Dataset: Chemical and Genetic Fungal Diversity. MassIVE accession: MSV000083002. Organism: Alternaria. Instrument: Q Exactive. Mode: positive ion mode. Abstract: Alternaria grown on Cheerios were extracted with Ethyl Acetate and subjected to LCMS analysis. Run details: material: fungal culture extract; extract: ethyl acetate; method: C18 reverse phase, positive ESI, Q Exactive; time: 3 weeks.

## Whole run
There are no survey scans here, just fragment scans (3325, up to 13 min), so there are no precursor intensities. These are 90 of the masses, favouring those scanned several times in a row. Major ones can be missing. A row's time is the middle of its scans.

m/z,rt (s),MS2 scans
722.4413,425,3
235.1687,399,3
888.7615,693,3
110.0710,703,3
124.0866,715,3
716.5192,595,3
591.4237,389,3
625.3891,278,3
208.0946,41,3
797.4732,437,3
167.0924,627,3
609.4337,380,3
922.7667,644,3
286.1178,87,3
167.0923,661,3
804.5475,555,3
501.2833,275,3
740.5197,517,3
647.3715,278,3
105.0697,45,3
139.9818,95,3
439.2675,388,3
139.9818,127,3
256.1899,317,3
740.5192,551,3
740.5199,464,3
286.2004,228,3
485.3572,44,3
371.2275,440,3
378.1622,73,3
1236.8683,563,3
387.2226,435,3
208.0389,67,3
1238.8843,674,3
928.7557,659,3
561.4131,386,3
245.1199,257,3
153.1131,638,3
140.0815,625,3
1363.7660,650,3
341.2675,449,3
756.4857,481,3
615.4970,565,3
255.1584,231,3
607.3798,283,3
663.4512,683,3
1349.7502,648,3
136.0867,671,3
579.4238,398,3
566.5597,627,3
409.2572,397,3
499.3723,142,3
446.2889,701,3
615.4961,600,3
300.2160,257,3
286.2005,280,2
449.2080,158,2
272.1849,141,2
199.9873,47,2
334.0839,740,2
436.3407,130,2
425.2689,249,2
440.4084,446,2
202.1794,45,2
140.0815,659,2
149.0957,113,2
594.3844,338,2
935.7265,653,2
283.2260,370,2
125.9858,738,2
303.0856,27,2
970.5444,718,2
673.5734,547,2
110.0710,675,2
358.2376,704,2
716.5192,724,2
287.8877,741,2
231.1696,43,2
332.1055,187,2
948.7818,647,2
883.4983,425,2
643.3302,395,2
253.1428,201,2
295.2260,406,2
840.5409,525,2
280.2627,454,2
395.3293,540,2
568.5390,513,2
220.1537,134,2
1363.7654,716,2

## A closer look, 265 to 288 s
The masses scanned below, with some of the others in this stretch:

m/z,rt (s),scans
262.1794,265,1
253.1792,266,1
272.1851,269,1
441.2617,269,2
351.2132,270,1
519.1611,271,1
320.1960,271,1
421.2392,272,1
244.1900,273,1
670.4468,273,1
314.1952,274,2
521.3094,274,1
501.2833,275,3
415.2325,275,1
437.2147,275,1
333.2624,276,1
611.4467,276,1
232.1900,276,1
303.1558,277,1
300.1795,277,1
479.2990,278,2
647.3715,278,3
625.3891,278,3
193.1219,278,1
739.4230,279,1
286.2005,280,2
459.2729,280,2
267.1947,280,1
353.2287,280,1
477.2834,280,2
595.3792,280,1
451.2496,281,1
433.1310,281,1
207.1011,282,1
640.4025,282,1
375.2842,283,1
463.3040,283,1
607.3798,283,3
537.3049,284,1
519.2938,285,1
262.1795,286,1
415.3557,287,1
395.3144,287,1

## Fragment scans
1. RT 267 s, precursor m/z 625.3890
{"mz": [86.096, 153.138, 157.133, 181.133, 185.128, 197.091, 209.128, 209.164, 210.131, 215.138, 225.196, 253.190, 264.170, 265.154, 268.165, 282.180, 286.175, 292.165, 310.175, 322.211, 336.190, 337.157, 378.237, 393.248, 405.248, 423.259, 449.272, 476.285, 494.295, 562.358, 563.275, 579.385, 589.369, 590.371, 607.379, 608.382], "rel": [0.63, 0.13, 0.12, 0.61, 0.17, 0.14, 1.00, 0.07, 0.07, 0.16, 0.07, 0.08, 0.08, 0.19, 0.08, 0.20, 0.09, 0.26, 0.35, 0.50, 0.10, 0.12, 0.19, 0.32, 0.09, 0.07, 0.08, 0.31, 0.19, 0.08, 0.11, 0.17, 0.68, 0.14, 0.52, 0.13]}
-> Ion C30H53N6O8+, likely [M+H]+ of C30H52N6O8; structure open.
Fragment ions:
  607.379 C30H51N6O7+ (loss of H2O)
  589.369 C30H49N6O6+ (loss of 2 H2O)
  579.385 C29H51N6O6+ (loss of CH2O2)
  562.358 C29H48N5O6+ (loss of CH5NO2)
  494.295 C24H40N5O6+
  476.285 C24H38N5O5+
  423.259 C21H35N4O5+
  378.237 C20H32N3O4+
  337.157 C25H21O+
  336.190 C17H26N3O4+
  322.211 C17H28N3O3+
  310.175 C15H24N3O4+
  292.165 C15H22N3O3+
  286.175 C13H24N3O4+
  282.180 C14H24N3O3+
  268.165 C13H22N3O3+
  265.154 C14H21N2O3+
  264.170 C14H22N3O2+
  253.190 C14H25N2O2+
  225.196 C13H25N2O+
  215.138 C10H19N2O3+
  209.164 C12H21N2O+
  209.128 C11H17N2O2+
  197.091 C9H13N2O3+
  185.128 C9H17N2O2+
  181.133 C10H17N2O+
  157.133 C8H17N2O+
  153.138 C9H17N2+
  86.096 C5H12N+

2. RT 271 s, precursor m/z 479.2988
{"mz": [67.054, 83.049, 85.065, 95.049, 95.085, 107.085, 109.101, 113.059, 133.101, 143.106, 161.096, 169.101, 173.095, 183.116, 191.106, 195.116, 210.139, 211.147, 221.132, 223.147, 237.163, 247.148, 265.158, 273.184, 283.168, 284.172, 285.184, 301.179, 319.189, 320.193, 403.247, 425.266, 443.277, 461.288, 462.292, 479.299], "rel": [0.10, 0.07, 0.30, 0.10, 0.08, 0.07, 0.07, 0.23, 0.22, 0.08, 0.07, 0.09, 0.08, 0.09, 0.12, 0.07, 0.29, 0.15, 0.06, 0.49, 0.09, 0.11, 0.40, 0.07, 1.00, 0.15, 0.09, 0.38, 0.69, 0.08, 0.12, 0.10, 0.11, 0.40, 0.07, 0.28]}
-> Ion C27H43O7+, likely [M+H]+ of C27H42O7; structure open.
Fragment ions:
  479.299 precursor
  461.288 C27H41O6+ (loss of H2O)
  443.277 C27H39O5+ (loss of 2 H2O)
  425.266 C27H37O4+ (loss of 3 H2O)
  403.247 C24H35O5+ (loss of C3H8O2)
  319.189 C19H27O4+
  301.179 C19H25O3+
  285.184 C19H25O2+
  273.184 C18H25O2+
  247.148 C19H19+
  237.163 C18H21+
  223.147 C17H19+
  221.132 C17H17+
  211.147 C16H19+
  210.139 C16H18+•
  195.116 C15H15+
  191.106 C12H15O2+
  183.116 C14H15+
  173.095 C12H13O+
  169.101 C13H13+
  161.096 C11H13O+
  143.106 C8H15O2+
  133.101 C10H13+
  113.059 C6H9O2+
  109.101 C8H13+
  107.085 C8H11+
  95.085 C7H11+
  95.049 C6H7O+
  85.065 C5H9O+
  83.049 C5H7O+
  67.054 C5H7+

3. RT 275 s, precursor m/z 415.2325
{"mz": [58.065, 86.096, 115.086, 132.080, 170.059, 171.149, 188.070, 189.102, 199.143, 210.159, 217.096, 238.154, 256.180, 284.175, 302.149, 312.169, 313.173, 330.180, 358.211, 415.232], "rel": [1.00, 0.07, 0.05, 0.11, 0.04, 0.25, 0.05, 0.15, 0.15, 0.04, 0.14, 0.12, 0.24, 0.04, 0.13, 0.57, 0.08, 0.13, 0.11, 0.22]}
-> [M+H]+, C22H30N4O4, C(=C1C(=O)NCC(=O)N(C)C(C)C(=O)NC(CC(C)C)C(=O)N1C)c1ccccc1, Tentoxin [level 2] A positional isomer or stereoisomer could give the same spectrum.
Fragment ions:
  415.232 precursor
  358.211 C20H28N3O3+ (loss of C2H3NO)
  330.180 C18H24N3O3+ (loss of C4H7NO)
  312.169 C18H22N3O2+
  302.149 C16H20N3O3+
  284.175 C17H22N3O+
  256.180 C16H22N3+
  238.154 C12H20N3O2+
  217.096 C12H13N2O2+
  210.159 C11H20N3O+
  199.143 C10H19N2O2+
  189.102 C11H13N2O+
  188.070 C11H10NO2+
  171.149 C9H19N2O+
  132.080 C9H10N+
  115.086 C5H11N2O+
  86.096 C5H12N+
  58.065 C3H8N+

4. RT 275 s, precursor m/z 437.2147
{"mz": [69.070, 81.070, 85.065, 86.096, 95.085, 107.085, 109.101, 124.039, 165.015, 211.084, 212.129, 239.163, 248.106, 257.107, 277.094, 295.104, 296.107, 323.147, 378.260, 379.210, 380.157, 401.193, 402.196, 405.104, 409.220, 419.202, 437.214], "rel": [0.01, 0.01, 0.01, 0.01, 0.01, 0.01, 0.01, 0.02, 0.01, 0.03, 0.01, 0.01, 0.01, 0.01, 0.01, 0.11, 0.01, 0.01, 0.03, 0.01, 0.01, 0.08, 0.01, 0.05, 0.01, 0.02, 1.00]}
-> Elutes with scan 3, and together they fit one molecule, C22H30N4O4, as [M+H]+ there and [M+Na]+ here. Likely Tentoxin, CC(C)CC1NC(=O)C(C)N(C)C(=O)CNC(=O)C(=Cc2ccccc2)N(C)C1=O or a close isomer (C22H30N4O4, [M+Na]+). A better scan would help confirm this.
Fragment ions:
  437.214 precursor
  409.220 C21H30N4NaO3+ (loss of CO)
  380.157 C19H23N3NaO4+ (loss of C3H7N)
  379.210 C20H28N4NaO2+ (loss of C2H2O2)
  323.147 C16H20N4NaO2+
  295.104 C15H16N2NaO3+
  277.094 C15H14N2NaO2+
  248.106 C17H14NO+
  239.163 C14H23O3+
  212.129 C11H18NO3+
  211.084 C11H12N2NaO+
  165.015 C6H6NaO4+
  124.039 C6H6NO2+
  109.101 C8H13+
  107.085 C8H11+
  95.085 C7H11+
  86.096 C5H12N+
  85.065 C5H9O+
  81.070 C6H9+
  69.070 C5H9+

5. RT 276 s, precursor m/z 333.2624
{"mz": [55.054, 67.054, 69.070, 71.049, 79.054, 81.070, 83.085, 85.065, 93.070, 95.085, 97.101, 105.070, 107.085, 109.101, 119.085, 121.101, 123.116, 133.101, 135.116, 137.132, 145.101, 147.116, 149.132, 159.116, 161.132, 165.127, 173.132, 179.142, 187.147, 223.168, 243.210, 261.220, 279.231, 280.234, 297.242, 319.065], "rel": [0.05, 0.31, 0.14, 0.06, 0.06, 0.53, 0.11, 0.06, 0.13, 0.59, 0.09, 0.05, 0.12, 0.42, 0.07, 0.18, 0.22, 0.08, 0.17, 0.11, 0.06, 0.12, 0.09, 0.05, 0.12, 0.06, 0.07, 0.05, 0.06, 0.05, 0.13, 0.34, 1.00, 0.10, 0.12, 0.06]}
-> Ion C18H37O5+, likely [M+H]+ of C18H36O5; structure open.
Ranked candidates for C18H36O5 [M+H]+:
  5% CCCCCC(O)C(O)CC(O)CCCCCCCCC(=O)O (in silico)
  4% 9,10,13-trihydroxystearic acid, CCCCCC(O)CCC(O)C(O)CCCCCCCC(=O)O
  3% 9,12,13-trihydroxyoctadecanoic acid, CCCCCC(O)C(O)CCC(O)CCCCCCCC(=O)O (in silico)
  88% other
Fragment ions:
  297.242 C18H33O3+ (loss of 2 H2O)
  279.231 C18H31O2+ (loss of 3 H2O)
  261.220 C18H29O+
  243.210 C18H27+
  179.142 C12H19O+
  173.132 C13H17+
  165.127 C11H17O+
  161.132 C12H17+
  159.116 C12H15+
  149.132 C11H17+
  147.116 C11H15+
  145.101 C11H13+
  137.132 C10H17+
  135.116 C10H15+
  133.101 C10H13+
  123.116 C9H15+
  119.085 C9H11+
  109.101 C8H13+
  107.085 C8H11+
  105.070 C8H9+
  97.101 C7H13+
  95.085 C7H11+
  93.070 C7H9+
  85.065 C5H9O+
  83.085 C6H11+
  81.070 C6H9+
  79.054 C6H7+
  71.049 C4H7O+
  69.070 C5H9+
  67.054 C5H7+
  55.054 C4H7+

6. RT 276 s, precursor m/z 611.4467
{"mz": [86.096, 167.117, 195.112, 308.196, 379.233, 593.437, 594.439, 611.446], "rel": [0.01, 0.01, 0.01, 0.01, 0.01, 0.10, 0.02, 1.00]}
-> Precursor loses H2O to 593.437. Small ions: 167.117 C9H15N2O+. Ranked ion formulas (unconfirmed): C31H59N6O6+, score 0.43. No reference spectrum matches.

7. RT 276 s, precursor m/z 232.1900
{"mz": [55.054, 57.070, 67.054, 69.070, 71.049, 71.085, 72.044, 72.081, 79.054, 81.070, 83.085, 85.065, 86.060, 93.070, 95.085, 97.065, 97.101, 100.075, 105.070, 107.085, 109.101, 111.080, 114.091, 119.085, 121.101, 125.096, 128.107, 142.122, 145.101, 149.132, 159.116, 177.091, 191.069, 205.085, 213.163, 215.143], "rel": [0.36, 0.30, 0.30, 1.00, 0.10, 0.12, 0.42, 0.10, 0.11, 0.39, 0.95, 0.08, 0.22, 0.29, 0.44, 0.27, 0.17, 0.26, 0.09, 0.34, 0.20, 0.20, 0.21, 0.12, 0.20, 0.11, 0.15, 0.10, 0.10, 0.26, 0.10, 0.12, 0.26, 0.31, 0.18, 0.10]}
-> Ion C12H26NO3+, likely [M+H]+ of C12H25NO3; structure open.
Fragment ions:
  149.132 C11H17+
  142.122 C8H16NO+ (loss of C4H10O2)
  128.107 C7H14NO+
  125.096 C8H13O+
  119.085 C9H11+
  114.091 C6H12NO+
  111.080 C7H11O+
  109.101 C8H13+
  107.085 C8H11+
  105.070 C8H9+
  100.075 C5H10NO+
  97.101 C7H13+
  97.065 C6H9O+
  95.085 C7H11+
  93.070 C7H9+
  86.060 C4H8NO+
  85.065 C5H9O+
  83.085 C6H11+
  81.070 C6H9+
  79.054 C6H7+
  72.081 C4H10N+
  72.044 C3H6NO+
  71.085 C5H11+
  71.049 C4H7O+
  69.070 C5H9+
  67.054 C5H7+
  57.070 C4H9+
  55.054 C4H7+

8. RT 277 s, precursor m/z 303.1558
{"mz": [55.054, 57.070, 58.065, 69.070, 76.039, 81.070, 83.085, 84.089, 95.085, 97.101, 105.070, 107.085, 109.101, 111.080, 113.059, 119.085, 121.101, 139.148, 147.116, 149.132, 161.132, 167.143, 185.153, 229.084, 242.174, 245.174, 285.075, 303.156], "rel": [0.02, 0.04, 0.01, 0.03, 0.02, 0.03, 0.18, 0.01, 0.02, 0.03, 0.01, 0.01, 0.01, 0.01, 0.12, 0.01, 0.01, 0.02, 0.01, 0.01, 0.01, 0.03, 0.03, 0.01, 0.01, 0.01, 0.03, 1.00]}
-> Ion C16H24NaO4+, likely [M+Na]+ of C16H24O4; structure open. Another ion of the same compound would help confirm this.
Fragment ions:
  303.156 precursor
  185.153 C11H21O2+
  167.143 C11H19O+
  161.132 C12H17+
  149.132 C11H17+
  147.116 C11H15+
  139.148 C10H19+
  119.085 C9H11+
  113.059 C6H9O2+
  111.080 C7H11O+
  109.101 C8H13+
  107.085 C8H11+
  105.070 C8H9+
  97.101 C7H13+
  95.085 C7H11+
  83.085 C6H11+
  81.070 C6H9+
  69.070 C5H9+
  57.070 C4H9+
  55.054 C4H7+

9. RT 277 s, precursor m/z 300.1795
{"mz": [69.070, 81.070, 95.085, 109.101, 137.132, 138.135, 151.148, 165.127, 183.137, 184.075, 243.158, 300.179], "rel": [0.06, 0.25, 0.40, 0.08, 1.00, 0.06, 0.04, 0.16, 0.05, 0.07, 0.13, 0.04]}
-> Composition C15H26NO5+; not identified further.
Fragment ions:
  300.179 precursor
  243.158 C13H23O4+ (loss of C2H3NO)
  184.075 C12H10NO+
  183.137 C11H19O2+
  165.127 C11H17O+
  151.148 C11H19+
  137.132 C10H17+
  109.101 C8H13+
  95.085 C7H11+
  81.070 C6H9+
  69.070 C5H9+

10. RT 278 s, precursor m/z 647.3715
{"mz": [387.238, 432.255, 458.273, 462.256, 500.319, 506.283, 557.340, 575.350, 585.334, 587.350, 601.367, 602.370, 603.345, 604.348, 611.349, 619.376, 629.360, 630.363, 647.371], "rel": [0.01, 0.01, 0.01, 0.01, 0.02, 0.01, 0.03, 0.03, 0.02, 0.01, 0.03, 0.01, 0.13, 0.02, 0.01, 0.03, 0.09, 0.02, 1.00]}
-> Comes out with scan 1, and together they fit one molecule, C30H52N6O8, as [M+H]+ there and [M+Na]+ here. So this ion is probably C30H52N6NaO8+.
Fragment ions:
  647.371 precursor
  629.360 C30H50N6NaO7+ (loss of H2O)
  619.376 C29H52N6NaO7+ (loss of CO)
  603.345 C28H48N6NaO7+ (loss of C2H4O)
  601.367 C29H50N6NaO6+ (loss of CH2O2)
  587.350 C28H48N6NaO6+ (loss of C2H4O2)
  585.334 C28H46N6NaO6+ (loss of C2H6O2)
  575.350 C27H48N6NaO6+ (loss of C3H4O2)
  557.340 C27H46N6NaO5+ (loss of C3H6O3)

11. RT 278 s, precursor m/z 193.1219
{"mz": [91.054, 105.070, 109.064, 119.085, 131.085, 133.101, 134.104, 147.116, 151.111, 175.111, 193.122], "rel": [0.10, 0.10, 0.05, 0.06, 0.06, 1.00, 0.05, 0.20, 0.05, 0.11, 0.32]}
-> Composition C12H17O2+; not identified further.
Fragment ions:
  193.122 precursor
  175.111 C12H15O+ (loss of H2O)
  151.111 C10H15O+ (loss of C2H2O)
  147.116 C11H15+ (loss of CH2O2)
  133.101 C10H13+ (loss of C2H4O2)
  131.085 C10H11+ (loss of C2H6O2)
  119.085 C9H11+ (loss of C3H6O2)
  109.064 C7H9O+ (loss of C5H8O)
  105.070 C8H9+ (loss of C4H8O2)
  91.054 C7H7+

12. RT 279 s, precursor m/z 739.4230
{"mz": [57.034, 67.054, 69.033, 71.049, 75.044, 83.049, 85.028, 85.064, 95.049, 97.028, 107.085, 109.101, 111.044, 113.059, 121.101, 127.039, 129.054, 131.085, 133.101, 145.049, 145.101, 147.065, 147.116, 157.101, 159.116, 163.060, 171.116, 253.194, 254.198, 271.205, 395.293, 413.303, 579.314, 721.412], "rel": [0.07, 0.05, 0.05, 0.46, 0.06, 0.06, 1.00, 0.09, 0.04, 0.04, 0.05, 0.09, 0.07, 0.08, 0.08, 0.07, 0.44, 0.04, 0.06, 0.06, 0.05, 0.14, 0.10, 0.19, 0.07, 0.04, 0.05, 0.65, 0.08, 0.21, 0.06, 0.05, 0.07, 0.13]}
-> [M+H]+ of C39H62O13; a weak lead is CC1OC(OC2C(OC3CCC4(C)C(=CCC5C4CCC4(C)C5CC5OC6(CCC(CO)CO6)C(C)C54)C3)OC(CO)C(O)C2O)C(O)C(O)C1O or something close to it.
Fragment ions:
  721.412 C39H61O12+ (loss of H2O)
  579.314 C31H47O10+
  413.303 C27H41O3+
  395.293 C27H39O2+
  271.205 C19H27O+
  253.194 C19H25+
  171.116 C13H15+
  163.060 C6H11O5+
  159.116 C12H15+
  157.101 C12H13+
  147.116 C11H15+
  147.065 C6H11O4+
  145.101 C11H13+
  145.049 C6H9O4+
  133.101 C10H13+
  131.085 C10H11+
  129.054 C6H9O3+
  127.039 C6H7O3+
  113.059 C6H9O2+
  111.044 C6H7O2+
  109.101 C8H13+
  107.085 C8H11+
  97.028 C5H5O2+
  95.049 C6H7O+
  85.064 C5H9O+
  85.028 C4H5O2+
  83.049 C5H7O+
  75.044 C3H7O2+
  71.049 C4H7O+
  69.033 C4H5O+
  67.054 C5H7+
  57.034 C3H5O+

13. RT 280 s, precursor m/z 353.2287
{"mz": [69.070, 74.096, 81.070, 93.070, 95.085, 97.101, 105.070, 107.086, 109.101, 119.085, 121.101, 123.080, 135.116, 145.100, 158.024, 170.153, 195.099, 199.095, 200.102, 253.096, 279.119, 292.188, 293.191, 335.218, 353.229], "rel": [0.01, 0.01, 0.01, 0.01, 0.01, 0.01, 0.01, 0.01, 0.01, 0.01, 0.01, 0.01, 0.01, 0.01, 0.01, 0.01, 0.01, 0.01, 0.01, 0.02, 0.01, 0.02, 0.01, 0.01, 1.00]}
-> Ion formula probably C18H34NaO5+. A better scan would help confirm this.
Fragment ions:
  353.229 precursor
  335.218 C18H32NaO4+ (loss of H2O)
  195.099 C9H16NaO3+
  145.100 C11H13+
  135.116 C10H15+
  123.080 C8H11O+
  119.085 C9H11+
  109.101 C8H13+
  107.086 C8H11+
  105.070 C8H9+
  97.101 C7H13+
  95.085 C7H11+
  93.070 C7H9+
  81.070 C6H9+
  69.070 C5H9+

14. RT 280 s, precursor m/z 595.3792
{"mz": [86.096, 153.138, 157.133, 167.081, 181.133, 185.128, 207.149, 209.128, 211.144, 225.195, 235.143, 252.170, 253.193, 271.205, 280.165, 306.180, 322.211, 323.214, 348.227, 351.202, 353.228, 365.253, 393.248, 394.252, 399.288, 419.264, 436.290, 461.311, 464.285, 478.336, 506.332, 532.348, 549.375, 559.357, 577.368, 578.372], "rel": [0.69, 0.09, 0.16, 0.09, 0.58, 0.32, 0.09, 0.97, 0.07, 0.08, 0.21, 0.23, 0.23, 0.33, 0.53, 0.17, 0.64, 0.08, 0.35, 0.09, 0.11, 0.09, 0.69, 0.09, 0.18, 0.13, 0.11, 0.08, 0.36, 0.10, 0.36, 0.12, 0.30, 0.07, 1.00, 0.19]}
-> Ion C29H51N6O7+, likely [M+H]+ of C29H50N6O7; structure open.
Fragment ions:
  577.368 C29H49N6O6+ (loss of H2O)
  559.357 C29H47N6O5+ (loss of 2 H2O)
  549.375 C28H49N6O5+ (loss of CH2O2)
  532.348 C28H46N5O5+ (loss of CH5NO2)
  506.332 C26H44N5O5+ (loss of C3H7NO2)
  478.336 C25H44N5O4+
  464.285 C23H38N5O5+
  461.311 C25H41N4O4+
  436.290 C22H38N5O4+
  419.264 C22H35N4O4+
  393.248 C20H33N4O4+
  351.202 C17H27N4O4+
  348.227 C19H30N3O3+
  322.211 C17H28N3O3+
  306.180 C16H24N3O3+
  280.165 C14H22N3O3+
  271.205 C19H27O+
  252.170 C13H22N3O2+
  235.143 C13H19N2O2+
  225.195 C13H25N2O+
  211.144 C11H19N2O2+
  209.128 C11H17N2O2+
  207.149 C12H19N2O+
  185.128 C9H17N2O2+
  181.133 C10H17N2O+
  167.081 C8H11N2O2+
  157.133 C8H17N2O+
  153.138 C9H17N2+
  86.096 C5H12N+

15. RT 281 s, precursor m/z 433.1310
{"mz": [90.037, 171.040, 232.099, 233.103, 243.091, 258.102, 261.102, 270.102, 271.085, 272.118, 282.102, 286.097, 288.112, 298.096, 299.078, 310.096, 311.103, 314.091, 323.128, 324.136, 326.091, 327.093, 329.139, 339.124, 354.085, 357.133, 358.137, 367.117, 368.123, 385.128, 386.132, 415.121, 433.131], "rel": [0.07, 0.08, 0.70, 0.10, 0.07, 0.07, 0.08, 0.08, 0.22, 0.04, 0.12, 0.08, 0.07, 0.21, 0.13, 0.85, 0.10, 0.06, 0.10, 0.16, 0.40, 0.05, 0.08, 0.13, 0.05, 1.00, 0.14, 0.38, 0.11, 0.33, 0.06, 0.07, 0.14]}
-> Ion C23H21N4O3S+, likely [M+H]+ of C23H20N4O3S; structure open.
Fragment ions:
  433.131 precursor
  415.121 C23H19N4O2S+ (loss of H2O)
  385.128 C22H17N4O3+ (loss of CH4S)
  367.117 C22H15N4O2+
  357.133 C21H17N4O2+ (loss of C2H4OS)
  354.085 C21H12N3O3+
  329.139 C20H17N4O+
  326.091 C20H12N3O2+
  324.136 C21H16N4+•
  323.128 C21H15N4+
  314.091 C19H12N3O2+
  310.096 C20H12N3O+
  298.096 C19H12N3O+
  288.112 C18H14N3O+
  286.097 C18H12N3O+
  282.102 C19H12N3+
  272.118 C18H14N3+
  270.102 C18H12N3+
  258.102 C17H12N3+
  90.037 C3H8NS+

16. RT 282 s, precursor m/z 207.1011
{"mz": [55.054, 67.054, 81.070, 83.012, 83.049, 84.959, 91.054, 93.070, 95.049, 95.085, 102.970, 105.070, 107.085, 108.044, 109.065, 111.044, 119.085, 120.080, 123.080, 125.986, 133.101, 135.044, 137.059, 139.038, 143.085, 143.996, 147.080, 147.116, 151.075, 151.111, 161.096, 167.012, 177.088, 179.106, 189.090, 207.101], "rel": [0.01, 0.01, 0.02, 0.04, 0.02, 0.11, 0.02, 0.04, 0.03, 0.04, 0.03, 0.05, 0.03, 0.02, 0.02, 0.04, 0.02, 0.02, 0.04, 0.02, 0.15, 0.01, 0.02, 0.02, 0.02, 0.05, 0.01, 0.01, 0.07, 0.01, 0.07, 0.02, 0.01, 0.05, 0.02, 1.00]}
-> Precursor loses CO to 179.106, CH2O2 to 161.096, C5H8 to 139.038, C2H2O3 to 133.101. Small ions: 151.111 C10H15O+, 147.116 C11H15+, 143.085 C11H11+, 139.038 C7H7O3+, 133.101 C10H13+, 123.080 C8H11O+, 119.085 C9H11+, 111.044 C6H7O2+, 109.065 C7H9O+, 107.085 C8H11+, 105.070 C8H9+, 95.085 C7H11+, 95.049 C6H7O+, 93.070 C7H9+, 91.054 C7H7+, 83.049 C5H7O+, 83.012 C4H3O2+, 81.070 C6H9+, 67.054 C5H7+, 55.054 C4H7+. Formula: undetermined. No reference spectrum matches.

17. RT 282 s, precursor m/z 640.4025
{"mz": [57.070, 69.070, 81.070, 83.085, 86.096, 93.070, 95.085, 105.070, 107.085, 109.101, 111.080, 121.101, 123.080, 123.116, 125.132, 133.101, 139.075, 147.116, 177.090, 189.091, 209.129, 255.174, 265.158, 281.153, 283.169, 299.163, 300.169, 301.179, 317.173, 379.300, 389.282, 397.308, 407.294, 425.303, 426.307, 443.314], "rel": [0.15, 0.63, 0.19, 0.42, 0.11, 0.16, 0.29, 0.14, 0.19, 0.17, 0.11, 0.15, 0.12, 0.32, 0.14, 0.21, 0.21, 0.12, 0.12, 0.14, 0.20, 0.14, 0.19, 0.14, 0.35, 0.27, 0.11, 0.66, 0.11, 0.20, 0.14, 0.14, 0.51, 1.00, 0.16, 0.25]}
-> Small ions: 147.116 C11H15+, 133.101 C10H13+, 125.132 C9H17+, 123.116 C9H15+, 123.080 C8H11O+, 111.080 C7H11O+, 109.101 C8H13+, 107.085 C8H11+, 105.070 C8H9+, 95.085 C7H11+, 93.070 C7H9+, 86.096 C5H12N+, 83.085 C6H11+, 81.070 C6H9+, 69.070 C5H9+, 57.070 C4H9+. Formula: undetermined. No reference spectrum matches.

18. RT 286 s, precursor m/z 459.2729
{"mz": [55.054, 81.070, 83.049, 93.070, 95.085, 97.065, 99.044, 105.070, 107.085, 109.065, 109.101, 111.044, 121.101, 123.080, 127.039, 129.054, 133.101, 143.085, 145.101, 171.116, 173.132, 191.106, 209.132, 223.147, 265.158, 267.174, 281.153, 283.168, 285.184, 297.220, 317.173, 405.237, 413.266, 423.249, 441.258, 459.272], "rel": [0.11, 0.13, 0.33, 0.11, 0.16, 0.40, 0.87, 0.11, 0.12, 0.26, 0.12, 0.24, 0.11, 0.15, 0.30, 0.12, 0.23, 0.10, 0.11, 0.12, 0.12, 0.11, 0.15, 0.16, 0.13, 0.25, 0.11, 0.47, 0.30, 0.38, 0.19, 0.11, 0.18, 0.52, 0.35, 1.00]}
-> Ion C27H39O6+, likely [M+H]+ of C27H38O6; structure open.
Ranked candidates for C27H38O6 [M+H]+:
  7% CC1COC2(OC3CC4C5CC(=O)C6(O)CC(=O)CCC6(C)C5CCC4(C)C3C2C)C(=O)C1
  6% CC1CC(O)C2(OC1=O)OC1C(O)C3C4CCC5CC(=O)C=CC5(C)C4CCC3(C)C1C2C
  87% other
Fragment ions:
  459.272 precursor
  413.266 C26H37O4+ (loss of CH2O2)
  317.173 C19H25O4+
  297.220 C21H29O+
  285.184 C19H25O2+
  283.168 C19H23O2+
  281.153 C19H21O2+
  267.174 C19H23O+
  265.158 C19H21O+
  223.147 C17H19+
  209.132 C16H17+
  191.106 C12H15O2+
  173.132 C13H17+
  171.116 C13H15+
  145.101 C11H13+
  143.085 C11H11+
  133.101 C10H13+
  129.054 C6H9O3+
  127.039 C6H7O3+
  123.080 C8H11O+
  111.044 C6H7O2+
  109.101 C8H13+
  109.065 C7H9O+
  107.085 C8H11+
  105.070 C8H9+
  99.044 C5H7O2+
  97.065 C6H9O+
  95.085 C7H11+
  93.070 C7H9+
  83.049 C5H7O+
  81.070 C6H9+
  55.054 C4H7+

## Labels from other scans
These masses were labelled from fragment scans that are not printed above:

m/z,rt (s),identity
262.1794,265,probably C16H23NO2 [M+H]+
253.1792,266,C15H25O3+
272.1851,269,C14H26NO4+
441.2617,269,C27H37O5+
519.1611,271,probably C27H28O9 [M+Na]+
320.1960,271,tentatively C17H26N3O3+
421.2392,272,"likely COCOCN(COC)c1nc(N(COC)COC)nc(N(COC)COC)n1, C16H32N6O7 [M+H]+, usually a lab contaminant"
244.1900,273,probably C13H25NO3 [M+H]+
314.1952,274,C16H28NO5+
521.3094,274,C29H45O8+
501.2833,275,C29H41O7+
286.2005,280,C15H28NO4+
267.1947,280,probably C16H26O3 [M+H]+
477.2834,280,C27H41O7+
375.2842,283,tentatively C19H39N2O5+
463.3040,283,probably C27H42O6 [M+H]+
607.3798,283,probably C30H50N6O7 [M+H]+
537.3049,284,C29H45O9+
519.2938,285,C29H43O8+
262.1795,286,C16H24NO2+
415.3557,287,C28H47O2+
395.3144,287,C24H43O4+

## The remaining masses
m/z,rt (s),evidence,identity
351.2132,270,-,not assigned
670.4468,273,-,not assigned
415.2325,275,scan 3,"putatively Tentoxin or an isomer, C22H30N4O4 [M+H]+"
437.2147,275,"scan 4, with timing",probably [M+Na]+ of the molecule that gives 415.2325 (putatively Tentoxin or an isomer)
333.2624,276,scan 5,probably C18H36O5 [M+H]+
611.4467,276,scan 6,not assigned
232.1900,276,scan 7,probably C12H25NO3 [M+H]+
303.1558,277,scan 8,probably C16H24O4 [M+Na]+
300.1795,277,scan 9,C15H26NO5+
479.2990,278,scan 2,probably C27H42O7 [M+H]+
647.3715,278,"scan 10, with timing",probably [M+Na]+ of the molecule that gives 625.3891 (C30H52N6O8)
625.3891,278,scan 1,probably C30H52N6O8 [M+H]+
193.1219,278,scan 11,C12H17O2+
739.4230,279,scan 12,"tentatively CC1OC(OC2C(OC3CCC4(C)C(=CCC5C4CCC4(C)C5CC5OC6(CCC(CO)CO6)C(C)C54)C3)OC(CO)C(O)C2O)C(O)C(O)C1O or an isomer, C39H62O13 [M+H]+"
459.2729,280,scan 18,probably C27H38O6 [M+H]+
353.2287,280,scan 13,tentatively C18H34NaO5+
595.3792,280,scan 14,probably C29H50N6O7 [M+H]+
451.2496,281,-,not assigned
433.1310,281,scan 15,probably C23H20N4O3S [M+H]+
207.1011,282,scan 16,not assigned
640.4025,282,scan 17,not assigned

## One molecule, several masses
- At 275 s, 2 masses probably come from one molecule, putatively Tentoxin or an isomer (C22H30N4O4): 415.2325 [M+H]+ and 437.2147 [M+Na]+.
- At 278 s, 2 masses probably come from one molecule, C30H52N6O8: 625.3891 [M+H]+ and 647.3715 [M+Na]+.